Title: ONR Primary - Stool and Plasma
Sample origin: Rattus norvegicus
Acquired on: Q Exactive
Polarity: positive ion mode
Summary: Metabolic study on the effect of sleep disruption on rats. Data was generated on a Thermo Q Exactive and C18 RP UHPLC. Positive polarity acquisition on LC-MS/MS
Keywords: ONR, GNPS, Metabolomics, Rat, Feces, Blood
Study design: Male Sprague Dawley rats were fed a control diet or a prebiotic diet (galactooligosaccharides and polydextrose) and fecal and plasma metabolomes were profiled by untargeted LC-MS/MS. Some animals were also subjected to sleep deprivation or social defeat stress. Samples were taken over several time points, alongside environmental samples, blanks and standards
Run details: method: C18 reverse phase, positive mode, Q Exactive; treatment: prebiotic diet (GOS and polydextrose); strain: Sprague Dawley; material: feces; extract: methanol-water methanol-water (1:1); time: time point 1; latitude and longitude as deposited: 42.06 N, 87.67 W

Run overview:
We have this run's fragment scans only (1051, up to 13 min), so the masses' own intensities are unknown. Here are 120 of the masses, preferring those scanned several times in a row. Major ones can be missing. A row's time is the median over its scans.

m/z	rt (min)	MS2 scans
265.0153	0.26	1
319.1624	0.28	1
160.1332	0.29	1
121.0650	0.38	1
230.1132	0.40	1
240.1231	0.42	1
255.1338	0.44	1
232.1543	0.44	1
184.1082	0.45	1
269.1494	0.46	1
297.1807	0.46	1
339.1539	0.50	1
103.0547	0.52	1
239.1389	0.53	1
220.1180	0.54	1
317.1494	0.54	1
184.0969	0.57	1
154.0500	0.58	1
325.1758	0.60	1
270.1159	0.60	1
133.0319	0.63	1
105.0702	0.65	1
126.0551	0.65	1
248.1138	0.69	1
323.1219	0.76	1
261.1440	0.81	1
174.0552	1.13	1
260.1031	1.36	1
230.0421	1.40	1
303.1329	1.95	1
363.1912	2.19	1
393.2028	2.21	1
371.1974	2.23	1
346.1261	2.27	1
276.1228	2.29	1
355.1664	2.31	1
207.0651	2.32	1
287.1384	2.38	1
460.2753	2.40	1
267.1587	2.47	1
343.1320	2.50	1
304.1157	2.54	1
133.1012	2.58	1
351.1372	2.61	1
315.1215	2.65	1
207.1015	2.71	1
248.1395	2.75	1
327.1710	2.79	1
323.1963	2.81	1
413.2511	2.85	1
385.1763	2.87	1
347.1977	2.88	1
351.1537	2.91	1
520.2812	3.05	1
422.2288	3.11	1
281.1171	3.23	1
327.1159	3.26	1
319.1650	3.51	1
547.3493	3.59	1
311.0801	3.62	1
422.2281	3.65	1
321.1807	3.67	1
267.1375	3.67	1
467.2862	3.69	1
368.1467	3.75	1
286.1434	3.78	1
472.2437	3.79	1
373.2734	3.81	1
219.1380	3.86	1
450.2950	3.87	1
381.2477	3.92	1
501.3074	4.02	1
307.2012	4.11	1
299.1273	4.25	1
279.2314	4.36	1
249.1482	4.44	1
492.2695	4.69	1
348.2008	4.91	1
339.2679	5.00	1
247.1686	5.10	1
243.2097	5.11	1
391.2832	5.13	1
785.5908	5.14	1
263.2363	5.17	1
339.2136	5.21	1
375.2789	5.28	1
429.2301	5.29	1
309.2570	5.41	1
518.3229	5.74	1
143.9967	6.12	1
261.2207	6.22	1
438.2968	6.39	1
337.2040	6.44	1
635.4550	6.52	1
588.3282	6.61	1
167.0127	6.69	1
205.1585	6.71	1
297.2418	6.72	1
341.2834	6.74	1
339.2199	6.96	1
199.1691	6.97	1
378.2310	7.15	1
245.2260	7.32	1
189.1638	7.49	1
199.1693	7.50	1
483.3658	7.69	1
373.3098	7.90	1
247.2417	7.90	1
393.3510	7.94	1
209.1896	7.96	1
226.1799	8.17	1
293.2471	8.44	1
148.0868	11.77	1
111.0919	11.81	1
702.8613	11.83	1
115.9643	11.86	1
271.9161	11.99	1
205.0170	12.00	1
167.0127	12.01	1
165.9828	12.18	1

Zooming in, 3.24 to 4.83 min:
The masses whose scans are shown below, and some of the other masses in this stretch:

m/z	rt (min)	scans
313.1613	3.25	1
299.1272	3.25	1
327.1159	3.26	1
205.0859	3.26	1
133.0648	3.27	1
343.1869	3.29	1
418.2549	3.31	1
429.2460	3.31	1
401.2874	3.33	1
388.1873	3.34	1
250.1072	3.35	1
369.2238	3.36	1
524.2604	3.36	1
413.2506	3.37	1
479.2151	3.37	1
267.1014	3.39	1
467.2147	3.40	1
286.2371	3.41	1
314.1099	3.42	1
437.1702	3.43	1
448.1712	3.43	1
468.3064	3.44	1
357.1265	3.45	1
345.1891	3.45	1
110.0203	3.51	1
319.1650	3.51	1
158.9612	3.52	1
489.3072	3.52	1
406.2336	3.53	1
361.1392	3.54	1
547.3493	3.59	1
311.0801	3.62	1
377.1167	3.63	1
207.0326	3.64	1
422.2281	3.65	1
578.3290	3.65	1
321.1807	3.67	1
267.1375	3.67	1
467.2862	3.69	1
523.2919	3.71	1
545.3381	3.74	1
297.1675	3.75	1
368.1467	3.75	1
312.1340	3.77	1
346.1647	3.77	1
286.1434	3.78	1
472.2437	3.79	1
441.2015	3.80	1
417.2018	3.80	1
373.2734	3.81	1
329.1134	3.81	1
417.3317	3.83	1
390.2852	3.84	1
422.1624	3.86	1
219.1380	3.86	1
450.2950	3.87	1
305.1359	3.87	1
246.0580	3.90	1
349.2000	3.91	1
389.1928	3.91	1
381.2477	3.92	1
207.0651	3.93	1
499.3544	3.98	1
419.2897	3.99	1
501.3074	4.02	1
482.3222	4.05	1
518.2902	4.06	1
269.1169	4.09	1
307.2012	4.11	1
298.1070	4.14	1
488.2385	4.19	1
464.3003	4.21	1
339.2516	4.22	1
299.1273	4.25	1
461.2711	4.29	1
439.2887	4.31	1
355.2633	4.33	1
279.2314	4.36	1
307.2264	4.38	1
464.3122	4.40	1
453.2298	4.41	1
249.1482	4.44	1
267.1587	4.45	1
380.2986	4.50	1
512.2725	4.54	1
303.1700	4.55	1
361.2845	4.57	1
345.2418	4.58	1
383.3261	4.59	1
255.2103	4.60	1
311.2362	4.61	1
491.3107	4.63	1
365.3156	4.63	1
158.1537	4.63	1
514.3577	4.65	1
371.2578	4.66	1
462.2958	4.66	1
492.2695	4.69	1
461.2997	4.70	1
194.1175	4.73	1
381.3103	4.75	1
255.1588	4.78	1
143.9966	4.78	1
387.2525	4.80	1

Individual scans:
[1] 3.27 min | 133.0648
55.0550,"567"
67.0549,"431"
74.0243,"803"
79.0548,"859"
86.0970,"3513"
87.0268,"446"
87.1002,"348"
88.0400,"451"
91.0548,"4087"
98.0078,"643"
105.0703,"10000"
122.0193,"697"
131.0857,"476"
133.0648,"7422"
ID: Losses from the precursor: CO to 105.0703, C2H2O to 91.0548. Fragments with one fitting formula: 105.0703 C8H9+, 91.0548 C7H7+, 86.0970 C5H12N+, 79.0548 C6H7+, 55.0550 C4H7+. Commonly read as 91.0548 (benzyl or tropylium), 86.0970 (leucine or isoleucine immonium), though other structures fit. No confident formula. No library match.

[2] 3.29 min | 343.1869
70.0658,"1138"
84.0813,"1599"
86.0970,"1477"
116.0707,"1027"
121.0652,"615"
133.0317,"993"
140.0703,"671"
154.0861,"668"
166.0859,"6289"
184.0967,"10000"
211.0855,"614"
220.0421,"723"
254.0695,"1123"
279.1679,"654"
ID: C16H27N2O6+; most likely C16H26N2O6 as [M+H]+. No structure assigned.
Structure candidates for C16H26N2O6 [M+H]+, most likely first:
  CCC(C)C(NC(=O)C1CCCN1C(=O)CCCC(=O)O)C(=O)O (in silico) (10%)
  something else (90%)
Assigned peaks:
  m/z 70.0658 C4H8N+
  m/z 84.0813 C5H10N+
  m/z 86.0970 C5H12N+
  m/z 116.0707 C5H10NO2+
  m/z 121.0652 C8H9O+
  m/z 140.0703 C7H10NO2+
  m/z 154.0861 C8H12NO2+
  m/z 166.0859 C9H12NO2+
  m/z 184.0967 C9H14NO3+

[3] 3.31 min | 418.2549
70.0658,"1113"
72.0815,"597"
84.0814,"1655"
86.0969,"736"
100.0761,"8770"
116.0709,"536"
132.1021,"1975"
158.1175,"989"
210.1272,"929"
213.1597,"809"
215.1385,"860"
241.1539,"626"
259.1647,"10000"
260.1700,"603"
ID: Ion formula probably C19H36N3O7+.
Assigned peaks:
  m/z 70.0658 C4H8N+
  m/z 72.0815 C4H10N+
  m/z 84.0814 C5H10N+
  m/z 86.0969 C5H12N+
  m/z 100.0761 C5H10NO+
  m/z 116.0709 C5H10NO2+
  m/z 132.1021 C6H14NO2+
  m/z 158.1175 C8H16NO2+
  m/z 210.1272 C15H16N+
  m/z 213.1597 C11H21N2O2+
  m/z 215.1385 C10H19N2O3+
  m/z 241.1539 C12H21N2O3+
  m/z 259.1647 C12H23N2O4+

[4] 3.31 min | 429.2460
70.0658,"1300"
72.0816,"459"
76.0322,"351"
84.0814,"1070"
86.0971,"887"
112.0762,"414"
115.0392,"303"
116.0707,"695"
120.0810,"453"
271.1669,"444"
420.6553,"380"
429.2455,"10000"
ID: Fragments with one fitting formula: 120.0810 C8H10N+, 116.0707 C5H10NO2+, 115.0392 C5H7O3+, 112.0762 C6H10NO+, 86.0971 C5H12N+, 84.0814 C5H10N+, 70.0658 C4H8N+. Commonly read as 120.0810 (phenylalanine immonium), 86.0971 (leucine or isoleucine immonium), 84.0814 (lysine or pipecolate immonium), though other structures fit. No confident formula. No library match.

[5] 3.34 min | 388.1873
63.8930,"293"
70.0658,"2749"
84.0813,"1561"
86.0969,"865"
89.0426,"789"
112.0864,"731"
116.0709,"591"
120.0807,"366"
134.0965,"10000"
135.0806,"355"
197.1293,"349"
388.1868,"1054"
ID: Fragments with one fitting formula: 134.0965 C9H12N+, 116.0709 C5H10NO2+, 112.0864 C5H10N3+, 86.0969 C5H12N+, 84.0813 C5H10N+, 70.0658 C4H8N+. Commonly read as 84.0813 (lysine or pipecolate immonium), 70.0658 (proline immonium), though other structures fit. Ranked ion formulas (unconfirmed): C20H26N3O5+ 0.10. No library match.

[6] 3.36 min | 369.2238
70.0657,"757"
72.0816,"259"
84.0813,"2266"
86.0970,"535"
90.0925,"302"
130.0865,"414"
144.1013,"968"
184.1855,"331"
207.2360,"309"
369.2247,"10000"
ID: Fragments with one fitting formula: 130.0865 C6H12NO2+, 86.0970 C5H12N+, 84.0813 C5H10N+, 70.0657 C4H8N+. Commonly read as 86.0970 (leucine or isoleucine immonium), 84.0813 (lysine or pipecolate immonium), 70.0657 (proline immonium), though other structures fit. No confident formula. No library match.

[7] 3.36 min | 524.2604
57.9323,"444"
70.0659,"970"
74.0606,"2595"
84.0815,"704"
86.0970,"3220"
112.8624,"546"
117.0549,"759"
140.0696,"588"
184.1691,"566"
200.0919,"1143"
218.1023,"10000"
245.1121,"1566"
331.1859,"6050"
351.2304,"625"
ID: Fragments with one fitting formula: 117.0549 C5H9O3+, 86.0970 C5H12N+, 84.0815 C5H10N+, 74.0606 C3H8NO+, 70.0659 C4H8N+. Commonly read as 86.0970 (leucine or isoleucine immonium), though other structures fit. No confident formula. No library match.

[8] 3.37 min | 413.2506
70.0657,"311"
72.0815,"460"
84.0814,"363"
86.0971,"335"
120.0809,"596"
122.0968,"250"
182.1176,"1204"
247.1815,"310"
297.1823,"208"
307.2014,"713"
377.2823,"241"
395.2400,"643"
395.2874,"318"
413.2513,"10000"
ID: Losses from the precursor: H2O to 395.2400. Fragments with one fitting formula: 122.0968 C8H12N+, 120.0809 C8H10N+, 86.0971 C5H12N+, 84.0814 C5H10N+, 72.0815 C4H10N+, 70.0657 C4H8N+. Commonly read as 120.0809 (phenylalanine immonium), 86.0971 (leucine or isoleucine immonium), 84.0814 (lysine or pipecolate immonium), though other structures fit. No confident formula. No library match.

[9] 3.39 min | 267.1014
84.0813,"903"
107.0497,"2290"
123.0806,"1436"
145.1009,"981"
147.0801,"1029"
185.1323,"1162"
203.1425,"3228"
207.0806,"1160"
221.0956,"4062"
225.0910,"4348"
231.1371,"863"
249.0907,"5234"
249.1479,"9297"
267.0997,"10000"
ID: Losses from the precursor: H2O to 249.0907, C2H2O to 225.0910, CH2O2 to 221.0956, C2H4O2 to 207.0806. Fragments with one fitting formula: 145.1009 C11H13+, 107.0497 C7H7O+, 84.0813 C5H10N+. No confident formula. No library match.

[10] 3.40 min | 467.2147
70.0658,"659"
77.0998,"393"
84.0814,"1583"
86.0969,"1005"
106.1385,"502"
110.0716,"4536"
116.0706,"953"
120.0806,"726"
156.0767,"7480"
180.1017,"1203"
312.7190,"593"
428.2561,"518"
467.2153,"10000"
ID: Tentatively JBIR-94, COc1cc(CCC(=O)NCCCCNC(=O)CCc2ccc(O)c(OC)c2)ccc1O (C24H32N2O6, [M+Na]+). Class: Phenols. This ion alone may not settle the call.
Assigned peaks:
  m/z 70.0658 C4H8N+
  m/z 84.0814 C5H10N+
  m/z 86.0969 C5H12N+
  m/z 116.0706 C5H10NO2+
  m/z 120.0806 C8H10N+
  m/z 180.1017 C10H14NO2+
  m/z 467.2153 precursor

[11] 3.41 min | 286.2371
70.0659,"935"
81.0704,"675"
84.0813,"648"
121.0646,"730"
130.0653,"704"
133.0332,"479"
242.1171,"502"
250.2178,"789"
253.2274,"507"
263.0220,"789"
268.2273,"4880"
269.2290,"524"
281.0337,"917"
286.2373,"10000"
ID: C16H32NO3+; most likely C16H31NO3 as [M+H]+. No structure assigned.
Structure candidates for C16H31NO3 [M+H]+, most likely first:
  CC1NC(CCCCCCCCCC(=O)O)CCC1O (in silico) (14%)
  something else (86%)
Assigned peaks:
  m/z 70.0659 C4H8N+
  m/z 81.0704 C6H9+
  m/z 84.0813 C5H10N+
  m/z 121.0646 C8H9O+
  m/z 250.2178 C16H28NO+ (2 H2O lost)
  m/z 268.2273 C16H30NO2+ (H2O lost)
  m/z 286.2373 precursor

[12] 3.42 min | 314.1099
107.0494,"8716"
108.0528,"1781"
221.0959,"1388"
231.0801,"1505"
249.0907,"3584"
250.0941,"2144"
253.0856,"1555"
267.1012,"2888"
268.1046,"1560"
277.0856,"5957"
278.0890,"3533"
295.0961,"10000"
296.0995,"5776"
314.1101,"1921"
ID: C18H17O5+; most likely C18H16O5 as [M+H]+. No structure assigned. The selected precursor is its M+1 isotope peak.

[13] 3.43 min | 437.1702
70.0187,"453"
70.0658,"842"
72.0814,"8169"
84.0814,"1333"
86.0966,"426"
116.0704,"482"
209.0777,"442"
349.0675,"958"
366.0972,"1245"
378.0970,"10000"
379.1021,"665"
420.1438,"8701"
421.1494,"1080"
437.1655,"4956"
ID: Ion formula probably C24H25N2O6+.
Assigned peaks:
  m/z 70.0658 C4H8N+
  m/z 72.0814 C4H10N+
  m/z 84.0814 C5H10N+
  m/z 86.0966 C5H12N+
  m/z 116.0704 C5H10NO2+
  m/z 209.0777 C6H13N2O6+
  m/z 366.0972 C20H16NO6+ (C4H9N lost)
  m/z 378.0970 C21H16NO6+ (C3H9N lost)
  m/z 420.1438 C24H22NO6+ (NH3 lost)

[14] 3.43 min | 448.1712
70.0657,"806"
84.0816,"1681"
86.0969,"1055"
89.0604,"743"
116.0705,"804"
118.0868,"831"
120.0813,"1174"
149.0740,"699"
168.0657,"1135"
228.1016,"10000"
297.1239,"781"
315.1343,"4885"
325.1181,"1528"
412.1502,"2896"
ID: Losses from the precursor: 2 H2O to 412.1502. Ranked ion formulas (unconfirmed): C21H26N3O8+ 0.78. The first would be C21H25N3O8 as [M+H]+. Assuming C21H26N3O8+: peaks explained: 412.1502 C21H22N3O6+, 325.1181 C18H17N2O4+, 315.1343 C17H19N2O4+, 297.1239 C17H17N2O3+, 228.1016 C14H14NO2+, 168.0657 C8H10NO3+, 120.0813 C8H10N+, 118.0868 C5H12NO2+, 116.0705 C5H10NO2+, 89.0604 C4H9O2+, 86.0969 C5H12N+, 84.0816 C5H10N+, 70.0657 C4H8N+. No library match.

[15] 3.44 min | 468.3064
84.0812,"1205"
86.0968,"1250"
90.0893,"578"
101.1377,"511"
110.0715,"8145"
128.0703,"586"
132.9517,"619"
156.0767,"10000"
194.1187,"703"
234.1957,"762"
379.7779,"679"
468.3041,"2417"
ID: C24H42N3O6+; most likely C24H41N3O6 as [M+H]+. No structure assigned. Class: Carboxylic acids and derivatives. A better scan would help confirm this.
Assigned peaks:
  m/z 84.0812 C5H10N+
  m/z 86.0968 C5H12N+
  m/z 110.0715 C5H8N3+
  m/z 128.0703 C6H10NO2+
  m/z 156.0767 C6H10N3O2+
  m/z 194.1187 C11H16NO2+
  m/z 234.1957 C14H24N3+
  m/z 468.3041 precursor

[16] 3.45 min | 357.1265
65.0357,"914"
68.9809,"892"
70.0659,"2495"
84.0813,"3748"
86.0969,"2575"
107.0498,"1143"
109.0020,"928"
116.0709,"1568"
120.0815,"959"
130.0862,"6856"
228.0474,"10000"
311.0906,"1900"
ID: Ranked ion formulas (unconfirmed): C19H21N2O3S+ 0.71; C13H22N2NaO8+ 0.27. The first would be C19H20N2O3S as [M+H]+. Assuming C19H21N2O3S+: fragment formulas: 228.0474 C13H10NOS+, 130.0862 C6H12NO2+, 120.0815 C8H10N+, 116.0709 C5H10NO2+, 107.0498 C7H7O+, 86.0969 C5H12N+, 84.0813 C5H10N+, 70.0659 C4H8N+. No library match.

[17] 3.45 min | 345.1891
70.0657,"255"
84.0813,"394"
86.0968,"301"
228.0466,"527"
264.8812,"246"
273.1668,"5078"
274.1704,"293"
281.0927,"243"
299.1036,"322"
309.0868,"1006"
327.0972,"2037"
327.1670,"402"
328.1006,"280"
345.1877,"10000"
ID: Ion formula probably C15H30NaO7+. A better scan would help confirm this.
Structure candidates for C15H30O7 [M+Na]+, most likely first:
  CCCCOCCOCCOCCOCCOCCC(=O)O (24%)
  something else (76%)
Assigned peaks:
  m/z 273.1668 C12H26NaO5+ (C3H4O2 lost)
  m/z 345.1877 precursor

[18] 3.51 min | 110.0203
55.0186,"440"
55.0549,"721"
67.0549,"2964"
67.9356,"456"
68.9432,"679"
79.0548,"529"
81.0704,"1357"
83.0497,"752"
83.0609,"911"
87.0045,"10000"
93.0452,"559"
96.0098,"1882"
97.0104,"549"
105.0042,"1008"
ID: Reads as inorganic or metal-containing ion. A better scan would help confirm this.

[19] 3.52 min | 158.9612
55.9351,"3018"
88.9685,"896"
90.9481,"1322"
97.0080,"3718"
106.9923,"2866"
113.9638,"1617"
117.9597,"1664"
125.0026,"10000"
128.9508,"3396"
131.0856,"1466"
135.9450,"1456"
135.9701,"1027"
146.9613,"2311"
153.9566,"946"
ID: Reads as inorganic or metal-containing ion.

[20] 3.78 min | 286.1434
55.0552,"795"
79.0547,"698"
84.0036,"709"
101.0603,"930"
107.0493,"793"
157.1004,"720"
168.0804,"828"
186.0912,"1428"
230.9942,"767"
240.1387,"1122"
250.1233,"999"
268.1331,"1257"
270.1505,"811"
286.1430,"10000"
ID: The ion is C17H20NO3+.
Assigned peaks:
  m/z 55.0552 C4H7+
  m/z 79.0547 C6H7+
  m/z 101.0603 C5H9O2+
  m/z 107.0493 C7H7O+
  m/z 157.1004 C12H13+
  m/z 168.0804 C12H10N+
  m/z 186.0912 C12H12NO+
  m/z 240.1387 C16H18NO+ (CH2O2 lost)
  m/z 250.1233 C17H16NO+ (2 H2O lost)
  m/z 268.1331 C17H18NO2+ (H2O lost)
  m/z 286.1430 precursor

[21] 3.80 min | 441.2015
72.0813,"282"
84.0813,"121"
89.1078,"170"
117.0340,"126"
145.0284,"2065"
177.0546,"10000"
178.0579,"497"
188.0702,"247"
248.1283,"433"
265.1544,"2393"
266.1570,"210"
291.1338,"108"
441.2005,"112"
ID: Putatively Diferuloyl putrescine (C24H28N2O6, [M+H]+): COc1cc(C=CC(=O)NCCCCNC(=O)C=Cc2ccc(O)c(OC)c2)ccc1O. Compound class: Phenols.
Assigned peaks:
  m/z 117.0340 C8H5O+
  m/z 145.0284 C9H5O2+
  m/z 177.0546 C10H9O3+ feruloyl acylium
  m/z 248.1283 C14H18NO3+ from *CCCCNC(=O)C=Cc1ccc(O)c(OC)c1
  m/z 265.1544 C14H21N2O3+ from *NCCCCNC(=O)C=Cc1ccc(O)c(OC)c1
  m/z 291.1338 C15H19N2O4+ from *C(=O)NCCCCNC(=O)C=Cc1ccc(O)c(OC)c1
  m/z 441.2005 precursor

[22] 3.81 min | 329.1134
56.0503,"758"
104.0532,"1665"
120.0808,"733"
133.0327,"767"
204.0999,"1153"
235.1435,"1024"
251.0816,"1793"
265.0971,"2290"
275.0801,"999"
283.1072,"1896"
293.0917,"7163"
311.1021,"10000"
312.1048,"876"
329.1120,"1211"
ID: C17H17N2O5+; most likely C17H16N2O5 as [M+H]+. No structure assigned. Class: Harmala alkaloids.
Structure candidates for C17H16N2O5 [M+H]+, most likely first:
  O=C(O)c1cc2c([nH]c3ccccc32)c(C(=O)CCC(O)CO)n1 (in silico) (17%)
  something else (83%)
Assigned peaks:
  m/z 56.0503 C3H6N+
  m/z 120.0808 C8H10N+
  m/z 251.0816 C15H11N2O2+ (C2H6O3 lost)
  m/z 265.0971 C16H13N2O2+ (CH2O2 + H2O lost)
  m/z 283.1072 C16H15N2O3+ (CH2O2 lost)
  m/z 293.0917 C17H13N2O3+ (2 H2O lost)
  m/z 311.1021 C17H15N2O4+ (H2O lost)
  m/z 329.1120 precursor

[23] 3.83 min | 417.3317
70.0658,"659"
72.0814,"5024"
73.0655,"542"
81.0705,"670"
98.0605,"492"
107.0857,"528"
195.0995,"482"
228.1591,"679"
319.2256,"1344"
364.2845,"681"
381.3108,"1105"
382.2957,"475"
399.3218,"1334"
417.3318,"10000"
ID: The ion is C22H45N2O5+.
Assigned peaks:
  m/z 70.0658 C4H8N+
  m/z 72.0814 C4H10N+
  m/z 73.0655 C4H9O+
  m/z 81.0705 C6H9+
  m/z 98.0605 C5H8NO+
  m/z 107.0857 C8H11+
  m/z 228.1591 C12H22NO3+
  m/z 364.2845 C22H38NO3+ (2 H2O + NH3 lost)
  m/z 381.3108 C22H41N2O3+ (2 H2O lost)
  m/z 382.2957 C22H40NO4+ (H2O + NH3 lost)
  m/z 399.3218 C22H43N2O4+ (H2O lost)
  m/z 417.3318 precursor

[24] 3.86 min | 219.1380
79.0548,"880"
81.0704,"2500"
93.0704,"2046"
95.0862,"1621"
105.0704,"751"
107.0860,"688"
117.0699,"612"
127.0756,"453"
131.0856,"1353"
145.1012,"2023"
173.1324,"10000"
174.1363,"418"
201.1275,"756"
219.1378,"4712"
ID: C14H19O2+; most likely C14H18O2 as [M+H]+. No structure assigned.
Assigned peaks:
  m/z 79.0548 C6H7+
  m/z 81.0704 C6H9+
  m/z 93.0704 C7H9+
  m/z 95.0862 C7H11+
  m/z 105.0704 C8H9+
  m/z 107.0860 C8H11+
  m/z 117.0699 C9H9+
  m/z 127.0756 C7H11O2+ (C7H8 lost)
  m/z 131.0856 C10H11+ (C4H8O2 lost)
  m/z 145.1012 C11H13+ (C3H6O2 lost)
  m/z 173.1324 C13H17+ (CH2O2 lost)
  m/z 201.1275 C14H17O+ (H2O lost)
  m/z 219.1378 precursor

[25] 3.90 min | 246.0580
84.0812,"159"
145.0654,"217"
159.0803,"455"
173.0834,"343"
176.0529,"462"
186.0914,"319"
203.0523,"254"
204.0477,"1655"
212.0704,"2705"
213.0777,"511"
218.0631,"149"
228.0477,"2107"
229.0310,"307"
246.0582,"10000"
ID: C13H12NO2S+; most likely C13H11NO2S as [M+H]+. No structure assigned.
Assigned peaks:
  m/z 145.0654 C10H9O+
  m/z 159.0803 C11H11O+ (C2HNOS lost)
  m/z 173.0834 C11H11NO+•
  m/z 176.0529 C10H10NS+ (C3H2O2 lost)
  m/z 186.0914 C12H12NO+ (COS lost)
  m/z 203.0523 C12H11OS+ (HNCO lost)
  m/z 204.0477 C11H10NOS+ (C2H2O lost)
  m/z 212.0704 C13H10NO2+ (H2S lost)
  m/z 213.0777 C13H11NO2+•
  m/z 218.0631 C12H12NOS+ (CO lost)
  m/z 228.0477 C13H10NOS+ (H2O lost)
  m/z 246.0582 precursor

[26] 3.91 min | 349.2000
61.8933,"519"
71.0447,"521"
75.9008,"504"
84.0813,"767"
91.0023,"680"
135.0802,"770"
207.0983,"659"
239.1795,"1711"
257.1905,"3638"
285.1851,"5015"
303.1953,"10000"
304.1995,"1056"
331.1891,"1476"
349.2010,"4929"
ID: C20H29O5+; most likely C20H28O5 as [M+H]+. No structure assigned.
Structure candidates for C20H28O5 [M+H]+, most likely first:
  Gibberellin A53, C=C1CC23CC1(O)CCC2C1(C)CCCC(C)(C(=O)O)C1C3C(=O)O (14%)
  C=C1C(=O)OC23CCC4C(C)(C(=O)O)CCCC4(C)C2CCC1(O)C3 (9%)
  something else (77%)
Assigned peaks:
  m/z 91.0023 C2H3O4+
  m/z 135.0802 C9H11O+
  m/z 239.1795 C18H23+
  m/z 257.1905 C18H25O+ (C2H4O4 lost)
  m/z 285.1851 C19H25O2+ (CH2O2 + H2O lost)
  m/z 303.1953 C19H27O3+ (CH2O2 lost)
  m/z 349.2010 precursor

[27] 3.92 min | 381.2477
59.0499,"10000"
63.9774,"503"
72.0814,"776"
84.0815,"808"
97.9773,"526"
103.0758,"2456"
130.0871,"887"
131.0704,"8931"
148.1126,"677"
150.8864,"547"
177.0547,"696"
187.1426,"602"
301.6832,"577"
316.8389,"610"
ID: C18H37O8+; most likely C18H36O8 as [M+H]+. No structure assigned. Class: Organooxygen compounds.
Structure candidates for C18H36O8 [M+H]+, most likely first:
  CC(O)COC(C)COC(C)COC(C)COC(C)COC(C)C(=O)O (in silico) (18%)
  CC(O)COC(C)COC(C)COC(C)C(=O)OC(C)COC(C)CO (5%)
  CC(O)COC(C)COC(C)COC(C)COC(C)COCCC(=O)O (3%)
  something else (74%)
Assigned peaks:
  m/z 59.0499 C3H7O+
  m/z 103.0758 C5H11O2+
  m/z 131.0704 C6H11O3+
  m/z 177.0547 C10H9O3+

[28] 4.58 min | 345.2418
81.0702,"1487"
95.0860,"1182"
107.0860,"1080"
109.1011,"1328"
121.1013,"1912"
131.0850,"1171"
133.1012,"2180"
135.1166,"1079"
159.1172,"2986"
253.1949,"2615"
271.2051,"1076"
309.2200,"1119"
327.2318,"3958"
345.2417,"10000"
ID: The ion is C22H33O3+.
Structure candidates, most likely first:
  Dinorhyocholic acid, CC(C(=O)O)C1CCC2C3C(O)C(O)C4CC(O)CCC4(C)C3CCC12C as [M+H-2H2O]+ (17%)
  CC1C(=O)OC2CC3C4CCC5CC6OC6CC5(C)C4CCC3(C)C21 as [M+H]+ (9%)
  CC1C(=O)OC2CC3C4CCC5CC(O)C(O)CC5(C)C4CCC3(C)C21 as [M+H-H2O]+ (7%)
  CC(C(=O)O)C1CCC2C3CC(=O)C45CC4CCC5(C)C3CCC12C as [M+H]+ (4%)
  CC1C(=O)OC2CC3C4CCC5CC(=O)CCC5(C)C4CCC3(C)C21 as [M+H]+ (4%)
  something else (59%)
Assigned peaks:
  m/z 81.0702 C6H9+
  m/z 95.0860 C7H11+
  m/z 107.0860 C8H11+
  m/z 109.1011 C8H13+
  m/z 121.1013 C9H13+
  m/z 131.0850 C10H11+
  m/z 133.1012 C10H13+
  m/z 135.1166 C10H15+
  m/z 159.1172 C12H15+
  m/z 253.1949 C19H25+ (C3H8O3 lost)
  m/z 271.2051 C19H27O+ (C3H6O2 lost)
  m/z 327.2318 C22H31O2+ (H2O lost)
  m/z 345.2417 precursor

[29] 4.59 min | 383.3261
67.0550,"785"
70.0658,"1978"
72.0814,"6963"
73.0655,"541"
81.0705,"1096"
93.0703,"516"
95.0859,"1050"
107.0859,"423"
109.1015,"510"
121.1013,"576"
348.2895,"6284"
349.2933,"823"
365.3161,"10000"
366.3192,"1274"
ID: C22H43N2O3+; most likely C22H42N2O3 as [M+H]+. No structure assigned.
Assigned peaks:
  m/z 67.0550 C5H7+
  m/z 70.0658 C4H8N+
  m/z 72.0814 C4H10N+
  m/z 73.0655 C4H9O+
  m/z 81.0705 C6H9+
  m/z 93.0703 C7H9+
  m/z 95.0859 C7H11+
  m/z 107.0859 C8H11+
  m/z 109.1015 C8H13+
  m/z 121.1013 C9H13+
  m/z 348.2895 C22H38NO2+ (H2O + NH3 lost)
  m/z 365.3161 C22H41N2O2+ (H2O lost)

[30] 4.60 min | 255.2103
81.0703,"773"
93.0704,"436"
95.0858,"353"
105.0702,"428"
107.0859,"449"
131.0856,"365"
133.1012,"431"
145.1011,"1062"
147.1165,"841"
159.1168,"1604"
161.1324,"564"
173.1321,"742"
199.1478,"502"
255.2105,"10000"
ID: The ion is C19H27+. Class: Steroids and steroid derivatives.
Assigned peaks:
  m/z 81.0703 C6H9+
  m/z 93.0704 C7H9+
  m/z 95.0858 C7H11+
  m/z 105.0702 C8H9+
  m/z 107.0859 C8H11+
  m/z 131.0856 C10H11+
  m/z 133.1012 C10H13+
  m/z 145.1011 C11H13+
  m/z 147.1165 C11H15+
  m/z 159.1168 C12H15+ (C7H12 lost)
  m/z 161.1324 C12H17+ (C7H10 lost)
  m/z 173.1321 C13H17+ (C6H10 lost)
  m/z 199.1478 C15H19+ (C4H8 lost)
  m/z 255.2105 precursor

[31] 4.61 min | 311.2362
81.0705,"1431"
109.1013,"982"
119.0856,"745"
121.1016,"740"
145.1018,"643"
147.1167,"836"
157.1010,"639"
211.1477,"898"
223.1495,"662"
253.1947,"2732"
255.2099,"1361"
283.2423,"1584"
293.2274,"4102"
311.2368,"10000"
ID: The ion is C22H31O+.
Assigned peaks:
  m/z 81.0705 C6H9+
  m/z 109.1013 C8H13+
  m/z 119.0856 C9H11+
  m/z 121.1016 C9H13+
  m/z 145.1018 C11H13+
  m/z 147.1167 C11H15+
  m/z 157.1010 C12H13+
  m/z 211.1477 C16H19+
  m/z 253.1947 C19H25+ (C3H6O lost)
  m/z 255.2099 C19H27+ (C3H4O lost)
  m/z 283.2423 C21H31+ (CO lost)
  m/z 293.2274 C22H29+ (H2O lost)
  m/z 311.2368 precursor

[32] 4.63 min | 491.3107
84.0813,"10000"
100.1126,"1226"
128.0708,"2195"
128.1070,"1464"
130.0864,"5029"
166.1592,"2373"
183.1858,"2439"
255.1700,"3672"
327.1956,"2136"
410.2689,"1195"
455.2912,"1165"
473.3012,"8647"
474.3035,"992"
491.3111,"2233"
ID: Ion formula probably C27H43N2O6+.
Assigned peaks:
  m/z 84.0813 C5H10N+
  m/z 100.1126 C6H14N+
  m/z 128.0708 C6H10NO2+
  m/z 128.1070 C7H14NO+
  m/z 130.0864 C6H12NO2+
  m/z 166.1592 C11H20N+
  m/z 183.1858 C11H23N2+
  m/z 255.1700 C13H23N2O3+
  m/z 327.1956 C21H27O3+
  m/z 410.2689 C26H36NO3+
  m/z 455.2912 C27H39N2O4+ (2 H2O lost)
  m/z 473.3012 C27H41N2O5+ (H2O lost)
  m/z 491.3111 precursor

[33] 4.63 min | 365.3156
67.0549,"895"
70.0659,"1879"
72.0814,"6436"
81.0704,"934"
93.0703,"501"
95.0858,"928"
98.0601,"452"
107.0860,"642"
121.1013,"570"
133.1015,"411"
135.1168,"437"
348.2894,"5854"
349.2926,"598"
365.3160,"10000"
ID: Appears at about the same time as scan 29, and the two masses fit one molecule, C22H42N2O3, as [M+H]+ there and [M+H-H2O]+ here. The ion is then C22H41N2O2+.
Assigned peaks:
  m/z 67.0549 C5H7+
  m/z 70.0659 C4H8N+
  m/z 72.0814 C4H10N+
  m/z 81.0704 C6H9+
  m/z 93.0703 C7H9+
  m/z 95.0858 C7H11+
  m/z 98.0601 C5H8NO+
  m/z 107.0860 C8H11+
  m/z 121.1013 C9H13+
  m/z 133.1015 C10H13+
  m/z 135.1168 C10H15+
  m/z 348.2894 C22H38NO2+ (NH3 lost)
  m/z 365.3160 precursor

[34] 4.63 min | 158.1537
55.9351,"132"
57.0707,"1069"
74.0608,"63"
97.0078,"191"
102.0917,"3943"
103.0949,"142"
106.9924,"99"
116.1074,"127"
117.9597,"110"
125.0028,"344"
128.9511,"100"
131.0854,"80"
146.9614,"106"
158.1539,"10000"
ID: C9H20NO+; most likely C9H19NO as [M+H]+. No structure assigned.
Assigned peaks:
  m/z 57.0707 C4H9+
  m/z 102.0917 C5H12NO+ (C4H8 lost)
  m/z 158.1539 precursor

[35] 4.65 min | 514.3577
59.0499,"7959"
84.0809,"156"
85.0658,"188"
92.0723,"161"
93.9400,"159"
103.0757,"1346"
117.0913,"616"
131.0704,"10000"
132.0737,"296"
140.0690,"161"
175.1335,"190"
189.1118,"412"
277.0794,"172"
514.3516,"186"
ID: C24H52NO10+; most likely C24H48O10 as [M+NH4]+. No structure assigned.
Structure candidates for C24H48O10 [M+NH4]+, most likely first:
  CC(O)COC(C)COC(C)COC(C)COC(C)COC(C)COC(C)COC(C)C(=O)O (in silico) (16%)
  CC(O)COC(C)COC(C)COC(C)C(=O)OC(C)COC(C)COC(C)COC(C)CO (8%)
  CC(O)COC(C)COC(C)COC(C)COC(C)COC(C)COC(C)COCCC(=O)O (4%)
  something else (72%)
Assigned peaks:
  m/z 59.0499 C3H7O+
  m/z 103.0757 C5H11O2+
  m/z 117.0913 C6H13O2+
  m/z 131.0704 C6H11O3+
  m/z 189.1118 C9H17O4+

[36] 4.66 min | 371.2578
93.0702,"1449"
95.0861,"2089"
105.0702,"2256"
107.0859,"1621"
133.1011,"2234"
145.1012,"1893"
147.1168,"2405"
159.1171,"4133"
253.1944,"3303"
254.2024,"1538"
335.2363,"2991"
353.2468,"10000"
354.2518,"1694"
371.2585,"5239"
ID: The ion is C24H35O3+. Class: Steroids and steroid derivatives.
Assigned peaks:
  m/z 93.0702 C7H9+
  m/z 95.0861 C7H11+
  m/z 105.0702 C8H9+
  m/z 107.0859 C8H11+
  m/z 133.1011 C10H13+
  m/z 145.1012 C11H13+
  m/z 147.1168 C11H15+
  m/z 159.1171 C12H15+
  m/z 253.1944 C19H25+
  m/z 254.2024 C19H26+•
  m/z 335.2363 C24H31O+ (2 H2O lost)
  m/z 353.2468 C24H33O2+ (H2O lost)
  m/z 371.2585 precursor

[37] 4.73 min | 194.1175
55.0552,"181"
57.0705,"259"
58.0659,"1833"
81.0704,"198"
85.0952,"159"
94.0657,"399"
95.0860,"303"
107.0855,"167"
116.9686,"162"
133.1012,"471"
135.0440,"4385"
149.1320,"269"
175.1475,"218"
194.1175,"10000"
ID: The ion is C11H16NO2+.
Assigned peaks:
  m/z 55.0552 C4H7+
  m/z 57.0705 C4H9+
  m/z 58.0659 C3H8N+
  m/z 81.0704 C6H9+
  m/z 94.0657 C6H8N+
  m/z 95.0860 C7H11+ (C4H5NO2 lost)
  m/z 133.1012 C10H13+ (CH3NO2 lost)
  m/z 135.0440 C8H7O2+ (C3H9N lost)
  m/z 194.1175 precursor

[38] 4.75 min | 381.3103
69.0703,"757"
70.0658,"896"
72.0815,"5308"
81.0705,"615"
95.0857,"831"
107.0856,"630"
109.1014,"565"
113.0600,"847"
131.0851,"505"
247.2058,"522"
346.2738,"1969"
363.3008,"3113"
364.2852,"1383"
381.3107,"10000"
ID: The ion is C22H41N2O3+.
Assigned peaks:
  m/z 69.0703 C5H9+
  m/z 70.0658 C4H8N+
  m/z 72.0815 C4H10N+
  m/z 81.0705 C6H9+
  m/z 95.0857 C7H11+
  m/z 107.0856 C8H11+
  m/z 109.1014 C8H13+
  m/z 113.0600 C6H9O2+
  m/z 131.0851 C10H11+
  m/z 247.2058 C17H27O+
  m/z 346.2738 C22H36NO2+ (H2O + NH3 lost)
  m/z 363.3008 C22H39N2O2+ (H2O lost)
  m/z 364.2852 C22H38NO3+ (NH3 lost)
  m/z 381.3107 precursor

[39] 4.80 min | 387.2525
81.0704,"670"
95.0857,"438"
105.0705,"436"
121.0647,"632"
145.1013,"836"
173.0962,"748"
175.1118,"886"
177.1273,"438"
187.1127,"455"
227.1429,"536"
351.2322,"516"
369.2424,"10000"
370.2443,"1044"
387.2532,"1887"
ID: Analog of FA 18:3;O2; mass difference +76.0313, +C6H4. That gives C24H34O4 ([M+H]+). Treat the relationship as a lead only.
Assigned peaks:
  m/z 81.0704 C6H9+
  m/z 95.0857 C7H11+
  m/z 175.1118 C12H15O+
  m/z 177.1273 C12H17O+
  m/z 187.1127 C13H15O+
  m/z 227.1429 C16H19O+
  m/z 351.2322 C24H31O2+ (2 H2O lost)
  m/z 369.2424 C24H33O3+ (H2O lost)
  m/z 387.2532 precursor

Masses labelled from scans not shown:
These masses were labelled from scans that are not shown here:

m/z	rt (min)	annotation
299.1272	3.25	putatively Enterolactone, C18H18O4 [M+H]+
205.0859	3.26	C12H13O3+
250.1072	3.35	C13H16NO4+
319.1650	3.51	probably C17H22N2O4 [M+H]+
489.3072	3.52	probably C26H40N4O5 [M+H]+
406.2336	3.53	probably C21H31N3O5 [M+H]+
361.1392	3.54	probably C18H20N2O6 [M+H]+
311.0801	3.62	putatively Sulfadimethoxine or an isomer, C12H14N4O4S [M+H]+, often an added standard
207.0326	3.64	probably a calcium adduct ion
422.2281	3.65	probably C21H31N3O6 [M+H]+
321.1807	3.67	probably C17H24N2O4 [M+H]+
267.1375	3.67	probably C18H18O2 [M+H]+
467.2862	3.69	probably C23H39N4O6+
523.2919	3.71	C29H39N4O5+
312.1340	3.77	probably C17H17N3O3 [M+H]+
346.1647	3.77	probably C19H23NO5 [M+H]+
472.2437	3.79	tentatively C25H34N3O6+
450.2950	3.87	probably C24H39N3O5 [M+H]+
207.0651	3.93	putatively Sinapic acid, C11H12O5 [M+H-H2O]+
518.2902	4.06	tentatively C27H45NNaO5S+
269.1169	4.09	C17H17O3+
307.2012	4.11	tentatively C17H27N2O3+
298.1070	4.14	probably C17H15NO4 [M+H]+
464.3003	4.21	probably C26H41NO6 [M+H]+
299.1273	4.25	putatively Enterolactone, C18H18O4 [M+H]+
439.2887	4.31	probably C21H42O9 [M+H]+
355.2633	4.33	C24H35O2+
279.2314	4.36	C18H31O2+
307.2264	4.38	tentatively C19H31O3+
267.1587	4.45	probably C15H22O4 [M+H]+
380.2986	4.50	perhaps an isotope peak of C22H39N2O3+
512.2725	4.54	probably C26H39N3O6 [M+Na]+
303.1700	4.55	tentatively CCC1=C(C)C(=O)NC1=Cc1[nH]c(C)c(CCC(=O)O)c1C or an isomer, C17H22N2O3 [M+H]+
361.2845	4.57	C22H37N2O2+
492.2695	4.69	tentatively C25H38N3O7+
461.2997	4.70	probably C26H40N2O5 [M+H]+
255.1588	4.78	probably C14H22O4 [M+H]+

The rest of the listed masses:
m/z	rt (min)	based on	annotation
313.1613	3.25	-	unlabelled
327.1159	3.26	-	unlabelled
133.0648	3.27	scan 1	unlabelled
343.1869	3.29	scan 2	probably C16H26N2O6 [M+H]+
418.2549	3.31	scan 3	tentatively C19H36N3O7+
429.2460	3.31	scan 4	unlabelled
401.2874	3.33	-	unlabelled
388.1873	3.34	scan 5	unlabelled
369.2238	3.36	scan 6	unlabelled
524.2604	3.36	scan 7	unlabelled
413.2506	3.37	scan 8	unlabelled
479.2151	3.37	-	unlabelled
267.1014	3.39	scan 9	unlabelled
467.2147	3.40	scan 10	tentatively JBIR-94, C24H32N2O6 [M+Na]+
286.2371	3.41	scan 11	probably C16H31NO3 [M+H]+
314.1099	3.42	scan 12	perhaps an isotope peak of C18H17O5+
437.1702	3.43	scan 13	tentatively C24H25N2O6+
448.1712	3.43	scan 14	unlabelled
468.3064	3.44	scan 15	probably C24H41N3O6 [M+H]+
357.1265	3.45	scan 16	unlabelled
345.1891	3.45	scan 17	tentatively C15H30NaO7+
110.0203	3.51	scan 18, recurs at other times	probably an inorganic or metal-containing ion (perhaps background, or a peak's tail)
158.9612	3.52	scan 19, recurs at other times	probably an inorganic or metal-containing ion (perhaps background, or a peak's tail)
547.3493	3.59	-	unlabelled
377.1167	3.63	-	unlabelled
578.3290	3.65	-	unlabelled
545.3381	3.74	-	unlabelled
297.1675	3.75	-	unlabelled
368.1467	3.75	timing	probably [M+Na]+ of the molecule that gives 346.1647 (C19H23NO5)
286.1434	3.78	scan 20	C17H20NO3+
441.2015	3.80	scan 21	putatively Diferuloyl putrescine, C24H28N2O6 [M+H]+
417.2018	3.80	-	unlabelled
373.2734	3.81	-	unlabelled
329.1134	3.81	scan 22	probably C17H16N2O5 [M+H]+
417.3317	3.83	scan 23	C22H45N2O5+
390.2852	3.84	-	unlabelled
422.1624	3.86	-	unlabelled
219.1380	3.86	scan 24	probably C14H18O2 [M+H]+
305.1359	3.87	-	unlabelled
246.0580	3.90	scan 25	probably C13H11NO2S [M+H]+
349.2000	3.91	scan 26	probably C20H28O5 [M+H]+
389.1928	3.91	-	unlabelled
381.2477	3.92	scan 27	probably C18H36O8 [M+H]+
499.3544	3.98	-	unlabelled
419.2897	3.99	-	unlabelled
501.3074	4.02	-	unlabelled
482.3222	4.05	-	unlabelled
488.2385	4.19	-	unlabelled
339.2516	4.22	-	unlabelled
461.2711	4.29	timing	probably [M+Na]+ of the molecule that gives 439.2887 (C21H42O9)
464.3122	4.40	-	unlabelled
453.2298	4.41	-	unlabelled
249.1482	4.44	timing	probably [M+H-H2O]+ of the molecule that gives 267.1587 (C15H22O4)
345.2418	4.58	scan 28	C22H33O3+
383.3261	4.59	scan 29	probably C22H42N2O3 [M+H]+
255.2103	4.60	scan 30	C19H27+
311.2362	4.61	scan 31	C22H31O+
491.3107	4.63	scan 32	tentatively C27H43N2O6+
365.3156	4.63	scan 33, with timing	probably [M+H-H2O]+ of the molecule that gives 383.3261 (C22H42N2O3)
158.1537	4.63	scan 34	probably C9H19NO [M+H]+
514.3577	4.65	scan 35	probably C24H48O10 [M+NH4]+
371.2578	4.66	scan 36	C24H35O3+
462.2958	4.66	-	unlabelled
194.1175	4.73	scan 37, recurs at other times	C11H16NO2+ (perhaps background, or a peak's tail)
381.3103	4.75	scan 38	C22H41N2O3+
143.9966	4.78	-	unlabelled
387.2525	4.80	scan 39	probably C24H34O4 [M+H]+

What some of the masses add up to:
- At 3.77 min, 2 masses probably come from one molecule, C19H23NO5: 346.1647 [M+H]+ and 368.1467 [M+Na]+.
- At 4.31 min, 2 masses probably come from one molecule, C21H42O9: 439.2887 [M+H]+ and 461.2711 [M+Na]+.
- At 4.45 min, 2 masses probably come from one molecule, C15H22O4: 267.1587 [M+H]+ and 249.1482 [M+H-H2O]+.
- At 4.59 min, 2 masses probably come from one molecule, C22H42N2O3: 383.3261 [M+H]+ and 365.3156 [M+H-H2O]+.